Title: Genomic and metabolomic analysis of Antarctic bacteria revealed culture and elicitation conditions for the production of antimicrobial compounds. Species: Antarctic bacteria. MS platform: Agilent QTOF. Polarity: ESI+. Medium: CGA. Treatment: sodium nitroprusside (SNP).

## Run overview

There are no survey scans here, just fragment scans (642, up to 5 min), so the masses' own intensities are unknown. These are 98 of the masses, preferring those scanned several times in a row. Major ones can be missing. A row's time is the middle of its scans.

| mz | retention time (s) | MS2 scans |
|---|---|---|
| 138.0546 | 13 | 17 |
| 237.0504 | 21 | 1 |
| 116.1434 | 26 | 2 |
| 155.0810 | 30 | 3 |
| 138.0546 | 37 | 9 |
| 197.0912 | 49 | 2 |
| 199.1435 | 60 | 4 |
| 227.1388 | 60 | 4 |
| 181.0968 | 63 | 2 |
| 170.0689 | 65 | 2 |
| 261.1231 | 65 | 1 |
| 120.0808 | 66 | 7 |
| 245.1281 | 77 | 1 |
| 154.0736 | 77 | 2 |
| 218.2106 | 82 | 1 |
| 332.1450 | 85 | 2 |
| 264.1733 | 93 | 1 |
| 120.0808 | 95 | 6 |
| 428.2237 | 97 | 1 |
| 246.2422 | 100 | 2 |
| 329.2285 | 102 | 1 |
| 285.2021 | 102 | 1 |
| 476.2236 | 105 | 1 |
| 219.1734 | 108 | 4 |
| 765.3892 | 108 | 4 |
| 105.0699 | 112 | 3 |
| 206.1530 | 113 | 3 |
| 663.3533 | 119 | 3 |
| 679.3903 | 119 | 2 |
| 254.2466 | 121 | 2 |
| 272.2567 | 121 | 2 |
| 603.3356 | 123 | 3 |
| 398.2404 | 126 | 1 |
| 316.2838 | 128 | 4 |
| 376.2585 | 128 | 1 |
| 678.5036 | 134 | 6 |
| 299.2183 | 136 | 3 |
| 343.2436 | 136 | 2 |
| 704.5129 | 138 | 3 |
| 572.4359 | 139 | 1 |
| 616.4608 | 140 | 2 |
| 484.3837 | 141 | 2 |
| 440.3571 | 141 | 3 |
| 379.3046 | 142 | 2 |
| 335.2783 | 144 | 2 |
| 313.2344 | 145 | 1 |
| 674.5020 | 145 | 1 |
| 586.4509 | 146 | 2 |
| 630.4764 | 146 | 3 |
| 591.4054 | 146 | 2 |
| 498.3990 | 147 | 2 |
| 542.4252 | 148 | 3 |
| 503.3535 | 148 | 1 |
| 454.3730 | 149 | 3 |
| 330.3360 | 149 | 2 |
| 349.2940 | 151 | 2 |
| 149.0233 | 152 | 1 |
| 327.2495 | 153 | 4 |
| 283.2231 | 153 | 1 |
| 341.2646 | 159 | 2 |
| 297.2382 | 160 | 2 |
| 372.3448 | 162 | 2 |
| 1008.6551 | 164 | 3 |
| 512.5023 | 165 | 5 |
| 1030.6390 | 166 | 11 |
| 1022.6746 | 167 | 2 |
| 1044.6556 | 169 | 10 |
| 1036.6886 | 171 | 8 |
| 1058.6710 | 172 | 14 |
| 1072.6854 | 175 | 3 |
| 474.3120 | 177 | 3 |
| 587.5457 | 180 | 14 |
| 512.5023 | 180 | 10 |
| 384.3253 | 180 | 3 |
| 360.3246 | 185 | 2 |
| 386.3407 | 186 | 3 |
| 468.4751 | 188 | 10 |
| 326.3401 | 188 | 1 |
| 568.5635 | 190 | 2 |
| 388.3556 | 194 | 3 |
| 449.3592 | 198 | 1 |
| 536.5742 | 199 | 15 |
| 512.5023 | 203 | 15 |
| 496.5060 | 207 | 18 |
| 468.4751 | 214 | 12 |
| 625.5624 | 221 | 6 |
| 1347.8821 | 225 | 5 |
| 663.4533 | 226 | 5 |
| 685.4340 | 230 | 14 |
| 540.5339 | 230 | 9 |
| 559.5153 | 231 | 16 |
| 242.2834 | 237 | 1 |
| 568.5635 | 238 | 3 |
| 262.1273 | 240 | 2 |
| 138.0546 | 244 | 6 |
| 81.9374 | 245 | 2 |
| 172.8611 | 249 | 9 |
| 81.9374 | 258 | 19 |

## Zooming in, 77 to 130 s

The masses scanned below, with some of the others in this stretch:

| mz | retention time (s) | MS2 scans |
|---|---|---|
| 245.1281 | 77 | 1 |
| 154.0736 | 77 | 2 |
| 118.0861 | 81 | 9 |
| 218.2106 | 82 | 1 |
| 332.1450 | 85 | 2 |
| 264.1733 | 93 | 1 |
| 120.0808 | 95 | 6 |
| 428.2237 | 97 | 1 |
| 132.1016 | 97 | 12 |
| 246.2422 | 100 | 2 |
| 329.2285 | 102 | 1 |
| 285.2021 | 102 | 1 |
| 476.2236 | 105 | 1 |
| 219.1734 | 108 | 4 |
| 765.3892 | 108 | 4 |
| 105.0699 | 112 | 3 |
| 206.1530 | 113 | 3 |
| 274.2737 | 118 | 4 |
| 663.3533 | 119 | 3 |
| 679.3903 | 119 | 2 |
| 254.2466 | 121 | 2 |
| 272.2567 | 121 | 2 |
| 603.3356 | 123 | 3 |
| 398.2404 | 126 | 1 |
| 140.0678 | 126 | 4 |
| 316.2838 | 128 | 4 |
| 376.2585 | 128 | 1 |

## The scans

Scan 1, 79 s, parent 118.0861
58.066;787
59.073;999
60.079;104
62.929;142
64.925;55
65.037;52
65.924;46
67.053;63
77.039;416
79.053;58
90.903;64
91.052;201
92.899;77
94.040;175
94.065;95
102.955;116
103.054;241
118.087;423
Ion formula C5H12NO2+; adduct and structure open.
Peaks:
118.087: C5H12NO2+ (precursor)
65.037: C5H5+ (loss of 2 H2O + NH3)
58.066: C3H8N+ (loss of C2H4O2)

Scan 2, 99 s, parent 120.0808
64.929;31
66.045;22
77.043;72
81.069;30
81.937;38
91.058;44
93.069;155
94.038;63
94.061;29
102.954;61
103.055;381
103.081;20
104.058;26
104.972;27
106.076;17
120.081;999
Ion formula C8H10N+; adduct and structure open.
Peaks:
120.081: C8H10N+ (precursor)
103.055: C8H7+ (loss of NH3)
93.069: C7H9+ (loss of HCN)
81.069: C6H9+ (loss of C2HN)

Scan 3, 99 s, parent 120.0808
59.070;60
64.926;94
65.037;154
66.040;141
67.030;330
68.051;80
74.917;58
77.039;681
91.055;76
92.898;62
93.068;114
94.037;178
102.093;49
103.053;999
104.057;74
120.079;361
Ion formula C8H10N+; adduct and structure open.
Peaks:
120.079: C8H10N+ (precursor)
103.053: C8H7+ (loss of NH3)
93.068: C7H9+ (loss of HCN)
91.055: C7H7+ (loss of CH3N)
77.039: C6H5+ (loss of C2H5N)
65.037: C5H5+ (loss of C3H5N)

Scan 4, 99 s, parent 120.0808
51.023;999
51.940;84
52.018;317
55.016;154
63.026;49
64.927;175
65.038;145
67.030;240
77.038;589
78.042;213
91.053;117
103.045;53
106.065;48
Ion formula C8H10N+; adduct and structure open.
Peaks:
106.065: C7H8N+ (loss of CH2)
91.053: C7H7+ (loss of CH3N)
77.038: C6H5+ (loss of C2H5N)
65.038: C5H5+ (loss of C3H5N)
52.018: C3H2N+ (loss of C5H8)
51.023: C4H3+ (loss of C4H7N)

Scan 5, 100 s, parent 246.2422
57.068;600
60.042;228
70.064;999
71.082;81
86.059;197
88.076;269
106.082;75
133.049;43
Ion formula C14H32NO2+; adduct and structure open.
Peaks:
57.068: C4H9+ (loss of C10H23NO2)

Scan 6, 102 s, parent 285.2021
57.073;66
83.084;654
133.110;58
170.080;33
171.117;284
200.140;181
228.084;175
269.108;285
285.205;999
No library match. Formula: undetermined. Low-mass fragments fit 83.084 C6H11+.

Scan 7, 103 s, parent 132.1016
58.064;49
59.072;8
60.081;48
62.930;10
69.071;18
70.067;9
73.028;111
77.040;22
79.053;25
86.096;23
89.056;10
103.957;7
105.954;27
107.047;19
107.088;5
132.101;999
Ion formula C6H14NO2+; adduct and structure open.
Peaks:
132.101: C6H14NO2+ (precursor)
86.096: C5H12N+ (loss of CH2O2)
79.053: C6H7+ (loss of 2 H2O + NH3)
73.028: C3H5O2+ (loss of C3H9N)
60.081: C3H10N+ (loss of C3H4O2)
58.064: C3H8N+ (loss of C3H6O2)

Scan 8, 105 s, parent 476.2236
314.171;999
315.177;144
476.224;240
Best ion formula, uncertain: C23H35NNaO8+.
Peaks:
476.224: C23H35NNaO8+ (precursor)
314.171: C17H25NNaO3+ (loss of C6H10O5)

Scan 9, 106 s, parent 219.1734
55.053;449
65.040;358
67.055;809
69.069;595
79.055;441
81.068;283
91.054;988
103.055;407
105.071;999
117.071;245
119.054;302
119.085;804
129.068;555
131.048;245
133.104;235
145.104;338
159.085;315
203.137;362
Ion formula C15H23O+; adduct and structure open.
Peaks:
119.085: C9H11+ (loss of C6H12O)
117.071: C9H9+ (loss of C6H14O)
105.071: C8H9+ (loss of C7H14O)
103.055: C8H7+ (loss of C7H16O)
91.054: C7H7+ (loss of C8H16O)
81.068: C6H9+ (loss of C9H14O)
79.055: C6H7+ (loss of C9H16O)
69.069: C5H9+ (loss of C10H14O)
67.055: C5H7+ (loss of C10H16O)
55.053: C4H7+ (loss of C11H16O)

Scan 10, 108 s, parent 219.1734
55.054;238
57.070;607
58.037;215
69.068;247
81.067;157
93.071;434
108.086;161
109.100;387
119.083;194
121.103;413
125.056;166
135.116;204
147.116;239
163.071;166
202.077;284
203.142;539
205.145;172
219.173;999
Ion formula C15H23O+; adduct and structure open.

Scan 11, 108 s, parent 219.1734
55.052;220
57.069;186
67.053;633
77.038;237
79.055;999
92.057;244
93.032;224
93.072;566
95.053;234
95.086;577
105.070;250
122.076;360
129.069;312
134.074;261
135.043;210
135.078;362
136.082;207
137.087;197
Ion formula C15H23O+; adduct and structure open.
Peaks:
105.070: C8H9+ (loss of C7H14O)
95.086: C7H11+ (loss of C8H12O)
93.032: C6H5O+ (loss of C9H18)
79.055: C6H7+ (loss of C9H16O)
77.038: C6H5+ (loss of C9H18O)
67.053: C5H7+ (loss of C10H16O)
57.069: C4H9+ (loss of C11H14O)
Structure candidates for C15H22O [M+H]+, most likely first:
24% beta-Sinensal, C=CC(=C)CCC=C(C)CCC=C(C)C=O
6% alpha-Cyperone, C=C(C)C1CCC2(C)CCC(=O)C(C)=C2C1
4% CC1CCCC2(C)c3occc3CCC12C
66% other

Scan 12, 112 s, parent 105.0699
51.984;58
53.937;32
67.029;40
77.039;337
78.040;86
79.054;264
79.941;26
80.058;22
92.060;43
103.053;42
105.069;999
Ion formula C8H9+; adduct and structure open. This scan alone may not settle the call.
Peaks:
105.069: C8H9+ (precursor)
79.054: C6H7+ (loss of C2H2)
77.039: C6H5+ (loss of C2H4)

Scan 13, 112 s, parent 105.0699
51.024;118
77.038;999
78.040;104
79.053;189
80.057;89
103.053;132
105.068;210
Ion formula C8H9+; adduct and structure open.
Peaks:
105.068: C8H9+ (precursor)
79.053: C6H7+ (loss of C2H2)
77.038: C6H5+ (loss of C2H4)
51.024: C4H3+ (loss of C4H6)

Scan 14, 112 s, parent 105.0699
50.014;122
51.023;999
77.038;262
Ion formula C8H9+; adduct and structure open.
Peaks:
77.038: C6H5+ (loss of C2H4)
51.023: C4H3+ (loss of C4H6)

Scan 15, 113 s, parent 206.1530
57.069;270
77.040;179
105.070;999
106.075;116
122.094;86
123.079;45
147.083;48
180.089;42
Ion formula C13H20NO+; adduct and structure open.
Peaks:
123.079: C8H11O+ (loss of C5H9N)
105.070: C8H9+ (loss of C5H11NO)
77.040: C6H5+ (loss of C7H15NO)
57.069: C4H9+ (loss of C9H11NO)

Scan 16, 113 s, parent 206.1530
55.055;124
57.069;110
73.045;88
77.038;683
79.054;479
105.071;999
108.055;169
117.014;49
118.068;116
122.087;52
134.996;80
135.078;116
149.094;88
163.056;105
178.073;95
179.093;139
Ion formula C13H20NO+; adduct and structure open.
Peaks:
149.094: C10H13O+ (loss of C3H7N)
105.071: C8H9+ (loss of C5H11NO)
79.054: C6H7+ (loss of C7H13NO)
77.038: C6H5+ (loss of C7H15NO)
57.069: C4H9+ (loss of C9H11NO)
55.055: C4H7+ (loss of C9H13NO)

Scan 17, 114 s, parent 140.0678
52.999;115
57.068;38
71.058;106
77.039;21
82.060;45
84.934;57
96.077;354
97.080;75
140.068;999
Best ion formula, uncertain: C5H11NNaO2+. This scan alone may not settle the call.
Peaks:
140.068: C5H11NNaO2+ (precursor)
96.077: C4H11NNa+ (loss of CO2)
52.999: CH2NaO+ (loss of C4H9NO)

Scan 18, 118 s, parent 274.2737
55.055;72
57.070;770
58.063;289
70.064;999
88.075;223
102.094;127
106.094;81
Ion formula C16H36NO2+; adduct and structure open.
Peaks:
88.075: C4H10NO+ (loss of C12H26O)
70.064: C4H8N+
58.063: C3H8N+
57.070: C4H9+
55.055: C4H7+
Structure candidates, most likely first:
33% Lauryldiethanolamine, CCCCCCCCCCCCN(CCO)CCO as [M+H]+
5% 2-[2-ethyldecyl(2-hydroxyethyl)amino]ethanol, CCCCCCCCC(CC)CN(CCO)CCO as [M+H]+
4% Palmitic acid, CCCCCCCCCCCCCCCC(=O)O as [M+NH4]+
58% other

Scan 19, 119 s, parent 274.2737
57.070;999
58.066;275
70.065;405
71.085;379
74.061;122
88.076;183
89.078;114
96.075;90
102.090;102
Ion formula C16H36NO2+; adduct and structure open.
Peaks:
102.090: C5H12NO+ (loss of C11H24O)
88.076: C4H10NO+ (loss of C12H26O)
74.061: C3H8NO+
71.085: C5H11+
70.065: C4H8N+
58.066: C3H8N+
57.070: C4H9+
Structure candidates, most likely first:
32% Lauryldiethanolamine, CCCCCCCCCCCCN(CCO)CCO as [M+H]+
5% 2-[2-ethyldecyl(2-hydroxyethyl)amino]ethanol, CCCCCCCCC(CC)CN(CCO)CCO as [M+H]+
4% Palmitic acid, CCCCCCCCCCCCCCCC(=O)O as [M+NH4]+
59% other

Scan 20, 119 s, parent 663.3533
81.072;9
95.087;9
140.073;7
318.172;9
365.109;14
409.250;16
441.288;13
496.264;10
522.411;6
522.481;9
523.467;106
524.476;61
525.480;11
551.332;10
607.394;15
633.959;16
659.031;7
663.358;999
Best ion formula, uncertain: C31H52N4NaO10+. Another ion of the same compound would help confirm this.

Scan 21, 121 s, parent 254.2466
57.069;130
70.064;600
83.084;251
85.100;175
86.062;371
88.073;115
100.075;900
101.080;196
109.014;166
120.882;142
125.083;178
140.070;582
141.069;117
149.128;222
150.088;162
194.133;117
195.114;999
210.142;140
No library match. Formula: undetermined. Low-mass fragments fit 85.100 C6H13+, 83.084 C6H11+, 70.064 C4H8N+, 57.069 C4H9+. Often a marker: 70.064 (proline immonium); isomers are possible.

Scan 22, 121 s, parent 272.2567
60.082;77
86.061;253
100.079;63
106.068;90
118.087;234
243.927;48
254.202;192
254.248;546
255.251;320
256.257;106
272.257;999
Ion C16H34NO2+, likely [M+H]+ of C16H33NO2; structure open. This scan alone may not settle the call.
Peaks:
272.257: C16H34NO2+ (precursor)
254.248: C16H32NO+ (loss of H2O)
118.087: C5H12NO2+ (loss of C11H22)
86.061: C4H8NO+ (loss of C12H26O)
60.082: C3H10N+
Structure candidates for C16H33NO2 [M+H]+, most likely first:
25% delmopinol, CCCC(CCC)CCCC1COCCN1CCO
8% 3-dehydrohexadecasphinganine, CCCCCCCCCCCCCC(=O)C(N)CO
67% other

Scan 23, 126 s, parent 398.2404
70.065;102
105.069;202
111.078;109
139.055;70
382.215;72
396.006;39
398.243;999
Tentatively CC(C)(C)C(=O)Nc1cc(NC(=O)C(C)(C)C)cc(NC(=O)C(C)(C)C)c1 (C21H33N3O3, [M+Na]+). Another ion of the same compound would help confirm this.
Peaks:
398.243: C21H33N3NaO3+ (precursor)
139.055: C11H7+
111.078: C5H12NaO+
105.069: C8H9+
70.065: C4H8N+

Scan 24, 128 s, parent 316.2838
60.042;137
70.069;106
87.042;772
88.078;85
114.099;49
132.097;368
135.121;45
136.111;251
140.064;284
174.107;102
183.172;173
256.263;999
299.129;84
Best ion formula, uncertain: C18H38NO3+.

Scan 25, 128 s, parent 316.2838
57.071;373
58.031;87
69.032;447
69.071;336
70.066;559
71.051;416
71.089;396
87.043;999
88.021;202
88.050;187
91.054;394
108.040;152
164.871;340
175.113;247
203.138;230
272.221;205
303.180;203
Ion formula C18H38NO3+; adduct and structure open.
Peaks:
272.221: C15H30NO3+ (loss of C3H8)
91.054: C7H7+
87.043: C4H7O2+
70.066: C4H8N+
69.032: C4H5O+
57.071: C4H9+

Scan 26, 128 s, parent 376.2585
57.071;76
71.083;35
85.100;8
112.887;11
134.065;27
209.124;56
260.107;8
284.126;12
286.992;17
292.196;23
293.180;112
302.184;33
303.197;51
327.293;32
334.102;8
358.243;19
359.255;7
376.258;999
Appears at about the same time as scan 23, and the two masses fit one molecule, C21H33N3O3, as [M+Na]+ there and [M+H]+ here. That would make the ion C21H34N3O3+.

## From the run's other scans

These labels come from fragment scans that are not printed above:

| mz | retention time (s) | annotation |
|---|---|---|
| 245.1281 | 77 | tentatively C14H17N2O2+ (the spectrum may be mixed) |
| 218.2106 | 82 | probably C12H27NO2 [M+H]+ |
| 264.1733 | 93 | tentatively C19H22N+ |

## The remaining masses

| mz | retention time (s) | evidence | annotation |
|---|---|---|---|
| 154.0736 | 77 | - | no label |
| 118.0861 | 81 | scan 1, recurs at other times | C5H12NO2+ (perhaps background, or a peak's tail) |
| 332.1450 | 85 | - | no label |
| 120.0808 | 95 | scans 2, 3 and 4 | C8H10N+ |
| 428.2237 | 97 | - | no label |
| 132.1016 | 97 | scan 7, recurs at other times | C6H14NO2+ (perhaps background, or a peak's tail) |
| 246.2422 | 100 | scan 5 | C14H32NO2+ |
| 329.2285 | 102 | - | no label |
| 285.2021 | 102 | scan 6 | no label |
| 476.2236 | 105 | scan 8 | tentatively C23H35NNaO8+ |
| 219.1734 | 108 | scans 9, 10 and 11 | C15H23O+ |
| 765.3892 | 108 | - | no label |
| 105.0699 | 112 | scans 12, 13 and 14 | probably C8H9+ |
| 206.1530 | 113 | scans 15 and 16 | C13H20NO+ |
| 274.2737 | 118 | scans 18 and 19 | C16H36NO2+ |
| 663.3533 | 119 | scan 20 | tentatively C31H52N4NaO10+ |
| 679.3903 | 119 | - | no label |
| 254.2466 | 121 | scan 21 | no label |
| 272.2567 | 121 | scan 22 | probably C16H33NO2 [M+H]+ |
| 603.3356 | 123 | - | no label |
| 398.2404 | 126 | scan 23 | tentatively CC(C)(C)C(=O)Nc1cc(NC(=O)C(C)(C)C)cc(NC(=O)C(C)(C)C)c1, C21H33N3O3 [M+Na]+, usually a lab contaminant |
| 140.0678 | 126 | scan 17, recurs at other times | tentatively C5H11NNaO2+ (perhaps background, or a peak's tail) |
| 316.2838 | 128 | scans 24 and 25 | tentatively C18H38NO3+ |
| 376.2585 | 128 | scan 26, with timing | probably [M+H]+ of the molecule that gives 398.2404 (C21H33N3O3), usually a lab contaminant |

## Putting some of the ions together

- At 126 s, 2 masses probably come from one molecule, tentatively CC(C)(C)C(=O)Nc1cc(NC(=O)C(C)(C)C)cc(NC(=O)C(C)(C)C)c1 (C21H33N3O3), usually a lab contaminant: 398.2404 [M+Na]+ and 376.2585 [M+H]+.